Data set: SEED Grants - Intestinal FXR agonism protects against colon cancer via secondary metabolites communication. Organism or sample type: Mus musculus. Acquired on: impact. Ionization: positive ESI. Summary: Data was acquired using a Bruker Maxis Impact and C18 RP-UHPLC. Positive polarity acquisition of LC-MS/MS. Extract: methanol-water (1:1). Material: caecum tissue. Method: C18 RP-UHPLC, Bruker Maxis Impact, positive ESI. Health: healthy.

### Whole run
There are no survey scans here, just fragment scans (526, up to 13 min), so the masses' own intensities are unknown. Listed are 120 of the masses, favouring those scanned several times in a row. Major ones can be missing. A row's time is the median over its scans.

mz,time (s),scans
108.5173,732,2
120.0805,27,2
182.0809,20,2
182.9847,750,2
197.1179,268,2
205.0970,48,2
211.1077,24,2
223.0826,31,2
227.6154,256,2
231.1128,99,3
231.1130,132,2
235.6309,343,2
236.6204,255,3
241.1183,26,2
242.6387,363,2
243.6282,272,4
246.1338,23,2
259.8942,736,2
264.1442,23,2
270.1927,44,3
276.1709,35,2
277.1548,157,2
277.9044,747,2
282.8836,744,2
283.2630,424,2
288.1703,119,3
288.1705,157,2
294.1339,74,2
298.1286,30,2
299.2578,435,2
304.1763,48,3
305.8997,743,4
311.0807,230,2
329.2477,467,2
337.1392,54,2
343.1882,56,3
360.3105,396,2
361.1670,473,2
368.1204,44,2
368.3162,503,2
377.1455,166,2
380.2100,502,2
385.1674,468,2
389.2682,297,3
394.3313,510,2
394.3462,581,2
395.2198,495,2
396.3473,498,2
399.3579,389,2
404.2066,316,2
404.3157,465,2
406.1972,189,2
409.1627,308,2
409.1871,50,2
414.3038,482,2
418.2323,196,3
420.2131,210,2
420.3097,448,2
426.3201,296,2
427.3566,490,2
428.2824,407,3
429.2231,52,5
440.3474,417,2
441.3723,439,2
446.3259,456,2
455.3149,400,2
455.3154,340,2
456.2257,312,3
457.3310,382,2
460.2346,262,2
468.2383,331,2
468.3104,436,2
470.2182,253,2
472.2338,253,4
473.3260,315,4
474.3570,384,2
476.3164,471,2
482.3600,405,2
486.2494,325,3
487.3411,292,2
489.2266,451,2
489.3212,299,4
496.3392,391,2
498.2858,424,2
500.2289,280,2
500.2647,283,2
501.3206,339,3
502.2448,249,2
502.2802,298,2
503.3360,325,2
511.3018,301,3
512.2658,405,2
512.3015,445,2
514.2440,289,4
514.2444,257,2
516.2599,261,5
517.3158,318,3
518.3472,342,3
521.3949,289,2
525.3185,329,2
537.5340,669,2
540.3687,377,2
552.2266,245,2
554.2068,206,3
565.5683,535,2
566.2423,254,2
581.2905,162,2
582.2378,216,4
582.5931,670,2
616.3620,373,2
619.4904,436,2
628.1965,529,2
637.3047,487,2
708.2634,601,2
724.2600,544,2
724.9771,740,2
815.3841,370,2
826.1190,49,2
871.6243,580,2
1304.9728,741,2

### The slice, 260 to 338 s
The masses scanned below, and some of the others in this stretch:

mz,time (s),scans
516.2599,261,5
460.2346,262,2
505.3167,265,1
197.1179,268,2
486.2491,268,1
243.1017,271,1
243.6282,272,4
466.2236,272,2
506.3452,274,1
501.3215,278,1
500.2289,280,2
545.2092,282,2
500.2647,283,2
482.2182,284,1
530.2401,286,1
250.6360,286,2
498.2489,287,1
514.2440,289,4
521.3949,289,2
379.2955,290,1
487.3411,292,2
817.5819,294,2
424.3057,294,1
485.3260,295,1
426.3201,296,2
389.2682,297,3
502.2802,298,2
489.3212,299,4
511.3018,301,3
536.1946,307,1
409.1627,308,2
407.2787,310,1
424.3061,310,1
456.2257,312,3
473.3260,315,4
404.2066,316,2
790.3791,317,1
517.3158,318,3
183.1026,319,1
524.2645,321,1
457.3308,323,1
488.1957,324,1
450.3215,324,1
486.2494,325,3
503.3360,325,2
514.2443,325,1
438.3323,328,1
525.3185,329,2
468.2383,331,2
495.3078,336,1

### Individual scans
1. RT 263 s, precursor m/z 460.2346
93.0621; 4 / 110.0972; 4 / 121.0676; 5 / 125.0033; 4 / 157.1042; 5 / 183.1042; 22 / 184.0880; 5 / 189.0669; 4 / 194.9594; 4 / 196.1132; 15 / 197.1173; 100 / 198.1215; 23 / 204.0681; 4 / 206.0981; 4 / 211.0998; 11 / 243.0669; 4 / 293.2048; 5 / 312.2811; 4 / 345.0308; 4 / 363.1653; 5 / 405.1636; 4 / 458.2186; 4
Tentative composition C26H30N5O3+.
Peak assignments:
  197.1173 C11H17O3+
  183.1042 C13H13N+•
Ranked candidates for C26H29N5O3 [M+H]+:
  COC(=O)N1CCN(c2ccc(NC(=O)Cc3ccc(-c4ccnc(C)c4)c(C)c3)nc2)CC1, p=23%
  COCc1cc(C)nc(OCC(=O)NN=Cc2cc(C)n(-c3c(C)cccc3C)c2C)c1C#N, p=4%
  none of these, p=73%

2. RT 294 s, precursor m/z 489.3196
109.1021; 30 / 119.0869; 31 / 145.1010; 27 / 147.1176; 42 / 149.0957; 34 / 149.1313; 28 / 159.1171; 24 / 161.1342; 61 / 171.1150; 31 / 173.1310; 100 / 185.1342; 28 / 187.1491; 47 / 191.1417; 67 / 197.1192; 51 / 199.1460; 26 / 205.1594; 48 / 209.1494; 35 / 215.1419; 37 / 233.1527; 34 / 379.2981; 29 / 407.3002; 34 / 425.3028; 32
Tentative composition C29H45O6+.

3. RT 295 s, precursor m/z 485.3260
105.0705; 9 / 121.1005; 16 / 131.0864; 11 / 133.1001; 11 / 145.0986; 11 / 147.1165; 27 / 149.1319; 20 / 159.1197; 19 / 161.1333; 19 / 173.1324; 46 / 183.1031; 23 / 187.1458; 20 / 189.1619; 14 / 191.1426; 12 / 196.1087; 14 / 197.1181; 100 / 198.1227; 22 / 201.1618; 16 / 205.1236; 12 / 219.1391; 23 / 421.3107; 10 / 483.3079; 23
Ion formula C30H45O5+; adduct and structure open. This scan alone may not settle the call.

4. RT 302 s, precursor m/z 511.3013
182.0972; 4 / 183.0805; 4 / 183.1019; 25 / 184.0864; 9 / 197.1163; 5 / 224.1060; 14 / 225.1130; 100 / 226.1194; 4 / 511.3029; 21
Tentative composition C29H44NaO6+. This scan alone may not settle the call.

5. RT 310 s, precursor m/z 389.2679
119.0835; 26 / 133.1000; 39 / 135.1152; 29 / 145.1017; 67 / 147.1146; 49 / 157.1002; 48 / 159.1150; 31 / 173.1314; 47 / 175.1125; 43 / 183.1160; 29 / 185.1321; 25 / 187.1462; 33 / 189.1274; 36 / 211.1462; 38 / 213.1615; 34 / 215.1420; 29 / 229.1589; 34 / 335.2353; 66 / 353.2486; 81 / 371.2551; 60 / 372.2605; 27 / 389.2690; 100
Ion C24H37O4+, likely [M+H]+ of C24H36O4; structure open.

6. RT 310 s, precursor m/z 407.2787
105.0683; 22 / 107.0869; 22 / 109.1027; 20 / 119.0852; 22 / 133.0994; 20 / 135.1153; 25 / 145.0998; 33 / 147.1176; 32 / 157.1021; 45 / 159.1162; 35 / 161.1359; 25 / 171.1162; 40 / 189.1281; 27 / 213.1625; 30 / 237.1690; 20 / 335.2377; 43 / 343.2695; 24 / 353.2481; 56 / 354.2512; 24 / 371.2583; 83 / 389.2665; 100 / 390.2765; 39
Ion formula C24H39O5+; adduct and structure open.

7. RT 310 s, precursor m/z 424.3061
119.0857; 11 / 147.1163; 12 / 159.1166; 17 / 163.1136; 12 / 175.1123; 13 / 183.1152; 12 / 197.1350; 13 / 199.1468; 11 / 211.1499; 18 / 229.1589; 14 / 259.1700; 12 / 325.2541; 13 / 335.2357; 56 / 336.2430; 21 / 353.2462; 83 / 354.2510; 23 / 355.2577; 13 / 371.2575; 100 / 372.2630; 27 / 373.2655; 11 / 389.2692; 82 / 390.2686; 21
[M+NH4]+ of C24H38O5; probably CC(CCC(=O)O)C1CCC2C3C(=O)C(O)C4CC(O)CCC4(C)C3CCC12C or a near isomer. Class: Steroids and steroid derivatives.
Peak assignments:
  389.2692 C24H37O4+ (H2O + NH3 lost)
  371.2575 C24H35O3+ (2 H2O + NH3 lost)
  353.2462 C24H33O2+
  336.2430 C24H32O+•
  335.2357 C24H31O+
  229.1589 C16H21O+
  199.1468 C15H19+
  175.1123 C12H15O+
  159.1166 C12H15+
  147.1163 C11H15+
  119.0857 C9H11+
Ranked candidates for C24H38O5 [M+NH4]+:
  CC(CCC(=O)O)C1CCC2C3C(=O)C(O)C4CC(O)CCC4(C)C3CCC12C, p=14%
  none of these, p=86%

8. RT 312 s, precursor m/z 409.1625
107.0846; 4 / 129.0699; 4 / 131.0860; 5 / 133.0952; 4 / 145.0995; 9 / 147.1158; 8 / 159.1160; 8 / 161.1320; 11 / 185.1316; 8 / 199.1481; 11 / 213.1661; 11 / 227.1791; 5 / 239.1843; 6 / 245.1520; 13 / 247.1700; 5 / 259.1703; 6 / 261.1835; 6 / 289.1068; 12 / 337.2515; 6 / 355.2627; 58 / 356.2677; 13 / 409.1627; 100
Tentative composition C22H26NaO6+. This scan alone may not settle the call.

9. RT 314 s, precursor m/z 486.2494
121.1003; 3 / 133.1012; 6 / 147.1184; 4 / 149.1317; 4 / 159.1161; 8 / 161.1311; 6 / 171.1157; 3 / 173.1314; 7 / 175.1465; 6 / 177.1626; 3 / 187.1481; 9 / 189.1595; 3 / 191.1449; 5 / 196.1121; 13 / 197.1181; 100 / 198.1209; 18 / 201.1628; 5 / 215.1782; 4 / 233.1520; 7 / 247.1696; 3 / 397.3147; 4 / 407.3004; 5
By mass alone: 173.1314 C13H17+, 159.1161 C12H15+, 133.1012 C10H13+.

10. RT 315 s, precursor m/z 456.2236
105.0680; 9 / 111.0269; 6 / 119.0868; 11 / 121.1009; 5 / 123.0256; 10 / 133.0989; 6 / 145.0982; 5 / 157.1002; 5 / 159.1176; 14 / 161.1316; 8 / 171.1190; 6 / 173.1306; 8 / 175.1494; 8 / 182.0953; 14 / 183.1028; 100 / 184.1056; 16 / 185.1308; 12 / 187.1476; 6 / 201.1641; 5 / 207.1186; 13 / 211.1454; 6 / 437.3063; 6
By mass alone: 161.1316 C12H17+, 157.1002 C12H13+.

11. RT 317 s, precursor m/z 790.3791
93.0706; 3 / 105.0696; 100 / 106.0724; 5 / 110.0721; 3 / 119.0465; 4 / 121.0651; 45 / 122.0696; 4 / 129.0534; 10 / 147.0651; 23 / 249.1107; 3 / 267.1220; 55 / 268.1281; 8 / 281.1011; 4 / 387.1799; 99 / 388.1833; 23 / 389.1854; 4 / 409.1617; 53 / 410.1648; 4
Tentative composition C44H56NO12+. Another ion of the same compound would help confirm this.
Peak assignments:
  387.1799 C22H27O6+
  267.1220 C14H19O5+
  147.0651 C6H11O4+
  129.0534 C6H9O3+
  121.0651 C8H9O+
  105.0696 C8H9+

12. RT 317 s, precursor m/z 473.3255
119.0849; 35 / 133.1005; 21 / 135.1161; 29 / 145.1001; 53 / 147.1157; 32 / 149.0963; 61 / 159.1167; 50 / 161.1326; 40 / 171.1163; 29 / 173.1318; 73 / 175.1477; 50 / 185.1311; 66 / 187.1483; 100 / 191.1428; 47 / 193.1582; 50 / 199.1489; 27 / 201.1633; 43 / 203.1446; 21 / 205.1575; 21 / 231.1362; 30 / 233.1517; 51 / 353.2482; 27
Ion C29H45O5+, likely [M+H]+ of C29H44O5; structure open.
Peak assignments:
  353.2482 C24H33O2+
  205.1575 C14H21O+
  201.1633 C15H21+
  193.1582 C13H21O+
  191.1428 C13H19O+
  187.1483 C14H19+
  185.1311 C14H17+
  175.1477 C13H19+
  173.1318 C13H17+
  171.1163 C13H15+
  161.1326 C12H17+
  159.1167 C12H15+
  149.0963 C10H13O+
  147.1157 C11H15+
  145.1001 C11H13+
  135.1161 C10H15+
  133.1005 C10H13+
  119.0849 C9H11+

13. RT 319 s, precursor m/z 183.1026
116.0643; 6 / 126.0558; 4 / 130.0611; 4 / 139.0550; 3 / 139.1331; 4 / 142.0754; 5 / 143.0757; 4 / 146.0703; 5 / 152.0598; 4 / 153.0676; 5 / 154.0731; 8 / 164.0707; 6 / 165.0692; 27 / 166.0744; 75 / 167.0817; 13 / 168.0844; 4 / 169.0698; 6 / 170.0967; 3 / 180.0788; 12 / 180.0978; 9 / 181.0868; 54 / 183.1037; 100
Not annotated.

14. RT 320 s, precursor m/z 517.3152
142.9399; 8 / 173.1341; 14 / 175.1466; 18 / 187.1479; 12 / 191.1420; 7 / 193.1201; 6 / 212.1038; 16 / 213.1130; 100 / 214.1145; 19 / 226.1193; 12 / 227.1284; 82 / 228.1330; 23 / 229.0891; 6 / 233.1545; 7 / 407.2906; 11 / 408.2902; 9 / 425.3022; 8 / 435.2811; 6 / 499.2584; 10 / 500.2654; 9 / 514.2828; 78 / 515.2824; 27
Tentative composition C30H45O7+. This scan alone may not settle the call.

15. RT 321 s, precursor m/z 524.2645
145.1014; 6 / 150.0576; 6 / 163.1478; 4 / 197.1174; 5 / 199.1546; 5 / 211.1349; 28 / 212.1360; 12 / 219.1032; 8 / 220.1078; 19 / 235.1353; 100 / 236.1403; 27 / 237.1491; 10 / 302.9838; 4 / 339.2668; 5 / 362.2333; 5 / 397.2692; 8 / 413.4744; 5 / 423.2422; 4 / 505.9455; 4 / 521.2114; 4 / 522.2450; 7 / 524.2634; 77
Tentative composition C30H38NO7+.
Peak assignments:
  524.2634 precursor
  362.2333 C21H32NO4+
  339.2668 C24H35O+
  235.1353 C17H17N+•
  211.1349 C15H17N+•
  197.1174 C11H17O3+
  163.1478 C12H19+
  145.1014 C11H13+

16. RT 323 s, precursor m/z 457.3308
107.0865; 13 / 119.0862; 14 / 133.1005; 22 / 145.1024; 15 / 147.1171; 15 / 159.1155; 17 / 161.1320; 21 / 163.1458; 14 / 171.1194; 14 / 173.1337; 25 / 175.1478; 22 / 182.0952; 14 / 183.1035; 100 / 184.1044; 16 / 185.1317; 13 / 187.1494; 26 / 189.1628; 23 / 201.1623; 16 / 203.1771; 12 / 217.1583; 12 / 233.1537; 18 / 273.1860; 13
Ion formula C29H45O4+; adduct and structure open. This scan alone may not settle the call.

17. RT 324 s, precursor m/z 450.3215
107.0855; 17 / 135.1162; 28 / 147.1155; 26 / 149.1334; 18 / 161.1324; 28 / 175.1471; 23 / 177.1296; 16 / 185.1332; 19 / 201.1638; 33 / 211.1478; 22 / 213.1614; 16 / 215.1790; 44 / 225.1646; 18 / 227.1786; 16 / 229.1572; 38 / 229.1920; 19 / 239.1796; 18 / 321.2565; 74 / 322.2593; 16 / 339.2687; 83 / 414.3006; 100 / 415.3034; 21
[M+H]+ of C26H43NO5, probably Glycoursodeoxycholic acid, CC(CCC(=O)NCC(=O)O)C1CCC2C3C(O)CC4CC(O)CCC4(C)C3CCC12C. Class: Steroids and steroid derivatives.
Peak assignments:
  414.3006 C26H40NO3+ (2 H2O lost)
  339.2687 C24H35O+
  321.2565 C24H33+
  239.1796 C18H23+
  229.1572 C16H21O+
  227.1786 C17H23+
  215.1790 C16H23+
  211.1478 C16H19+
  201.1638 C15H21+
  175.1471 C13H19+
  161.1324 C12H17+
  135.1162 C10H15+
  107.0855 C8H11+
Ranked candidates for C26H43NO5 [M+H]+:
  Glycoursodeoxycholic acid, CC(CCC(=O)NCC(=O)O)C1CCC2C3C(O)CC4CC(O)CCC4(C)C3CCC12C, p=81%
  glycodeoxycholic acid, CC(CCC(=O)NCC(=O)O)C1CCC2C3CCC4CC(O)CCC4(C)C3CC(O)C12C, p=3%
  none of these, p=16%

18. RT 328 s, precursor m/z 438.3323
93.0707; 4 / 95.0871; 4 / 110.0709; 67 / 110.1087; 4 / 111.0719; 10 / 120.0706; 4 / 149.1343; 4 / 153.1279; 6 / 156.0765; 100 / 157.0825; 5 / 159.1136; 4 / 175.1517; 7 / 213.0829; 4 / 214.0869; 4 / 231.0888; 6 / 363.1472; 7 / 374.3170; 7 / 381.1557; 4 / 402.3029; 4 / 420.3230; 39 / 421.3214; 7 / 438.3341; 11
Ion C24H44N3O4+, likely [M+H]+ of C24H43N3O4; structure open. This scan alone may not settle the call.
Peak assignments:
  438.3341 precursor
  374.3170 C23H40N3O+ (CH2O2 + H2O lost)
  156.0765 C6H10N3O2+
  153.1279 C10H17O+
  110.0709 C5H8N3+
  93.0707 C7H9+
Ranked candidates for C24H43N3O4 [M+H]+:
  CCCCCCCCCCCCCCCC(O)CC(=O)NC(Cc1cnc[nH]1)C(=O)O (in silico), p=11%
  none of these, p=89%

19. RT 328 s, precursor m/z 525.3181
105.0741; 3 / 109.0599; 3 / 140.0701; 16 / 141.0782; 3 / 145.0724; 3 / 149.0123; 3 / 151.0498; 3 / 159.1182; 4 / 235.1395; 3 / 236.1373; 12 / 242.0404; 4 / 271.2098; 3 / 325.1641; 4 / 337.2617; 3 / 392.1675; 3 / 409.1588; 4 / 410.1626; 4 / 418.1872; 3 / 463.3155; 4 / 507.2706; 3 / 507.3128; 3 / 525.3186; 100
Tentative composition C30H46NaO6+. This scan alone may not settle the call.

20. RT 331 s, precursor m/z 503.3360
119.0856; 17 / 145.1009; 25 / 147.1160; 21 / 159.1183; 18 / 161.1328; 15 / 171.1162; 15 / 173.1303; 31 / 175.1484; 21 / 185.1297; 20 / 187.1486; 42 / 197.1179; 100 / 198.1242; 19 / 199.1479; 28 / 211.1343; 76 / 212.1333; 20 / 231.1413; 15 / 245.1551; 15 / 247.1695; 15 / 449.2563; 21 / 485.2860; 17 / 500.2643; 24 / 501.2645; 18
Tentative composition C30H47O6+.

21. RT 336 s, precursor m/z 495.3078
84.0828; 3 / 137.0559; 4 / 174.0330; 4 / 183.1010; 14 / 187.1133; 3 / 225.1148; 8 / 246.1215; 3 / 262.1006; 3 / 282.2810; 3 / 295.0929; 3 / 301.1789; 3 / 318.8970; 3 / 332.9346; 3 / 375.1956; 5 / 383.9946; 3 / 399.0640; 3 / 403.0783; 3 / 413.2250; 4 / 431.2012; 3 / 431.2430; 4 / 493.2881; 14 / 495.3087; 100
Ion formula C29H44NaO5+; adduct and structure open. Another ion of the same compound would help confirm this.

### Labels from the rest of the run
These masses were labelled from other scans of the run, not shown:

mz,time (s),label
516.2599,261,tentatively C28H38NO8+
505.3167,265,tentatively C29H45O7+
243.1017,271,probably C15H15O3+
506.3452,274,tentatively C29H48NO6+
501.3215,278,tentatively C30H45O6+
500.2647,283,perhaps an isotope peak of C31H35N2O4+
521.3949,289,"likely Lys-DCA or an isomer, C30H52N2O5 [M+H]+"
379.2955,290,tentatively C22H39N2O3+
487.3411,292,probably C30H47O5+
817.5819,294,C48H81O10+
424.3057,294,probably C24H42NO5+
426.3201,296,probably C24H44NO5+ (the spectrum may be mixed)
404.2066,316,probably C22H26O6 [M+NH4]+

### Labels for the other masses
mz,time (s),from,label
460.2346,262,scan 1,tentatively C26H30N5O3+
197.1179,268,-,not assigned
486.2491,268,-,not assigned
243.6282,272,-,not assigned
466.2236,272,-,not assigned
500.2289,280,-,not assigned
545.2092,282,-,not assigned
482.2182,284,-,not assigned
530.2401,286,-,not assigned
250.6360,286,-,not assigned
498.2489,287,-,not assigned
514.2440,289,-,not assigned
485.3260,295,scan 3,probably C30H45O5+
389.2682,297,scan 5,probably C24H36O4 [M+H]+
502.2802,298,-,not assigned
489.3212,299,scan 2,tentatively C29H45O6+
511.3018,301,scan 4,tentatively C29H44NaO6+
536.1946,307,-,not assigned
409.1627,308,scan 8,tentatively C22H26NaO6+
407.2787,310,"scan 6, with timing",probably [M+H]+ of the molecule that gives 424.3061 (C24H38O5)
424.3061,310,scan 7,"likely CC(CCC(=O)O)C1CCC2C3C(=O)C(O)C4CC(O)CCC4(C)C3CCC12C or an isomer, C24H38O5 [M+NH4]+"
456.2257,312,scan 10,not assigned
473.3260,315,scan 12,probably C29H44O5 [M+H]+
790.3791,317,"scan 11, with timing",probably [2M+NH4]+ of the molecule that gives 404.2066 (C22H26O6)
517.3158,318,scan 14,tentatively C30H45O7+
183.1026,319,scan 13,not assigned
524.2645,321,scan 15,tentatively C30H38NO7+
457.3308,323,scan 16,probably C29H45O4+
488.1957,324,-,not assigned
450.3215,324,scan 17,"likely Glycoursodeoxycholic acid, C26H43NO5 [M+H]+"
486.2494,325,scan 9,not assigned
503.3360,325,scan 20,tentatively C30H47O6+
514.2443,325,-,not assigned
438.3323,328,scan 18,probably C24H43N3O4 [M+H]+
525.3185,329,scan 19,tentatively C30H46NaO6+
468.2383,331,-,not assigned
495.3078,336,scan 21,probably C29H44NaO5+

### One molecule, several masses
- At 310 s, 2 masses probably come from one molecule, likely CC(CCC(=O)O)C1CCC2C3C(=O)C(O)C4CC(O)CCC4(C)C3CCC12C or an isomer (C24H38O5): 424.3061 [M+NH4]+ and 407.2787 [M+H]+.
- At 316 s, 2 masses probably come from one molecule, C22H26O6: 404.2066 [M+NH4]+ and 790.3791 [2M+NH4]+.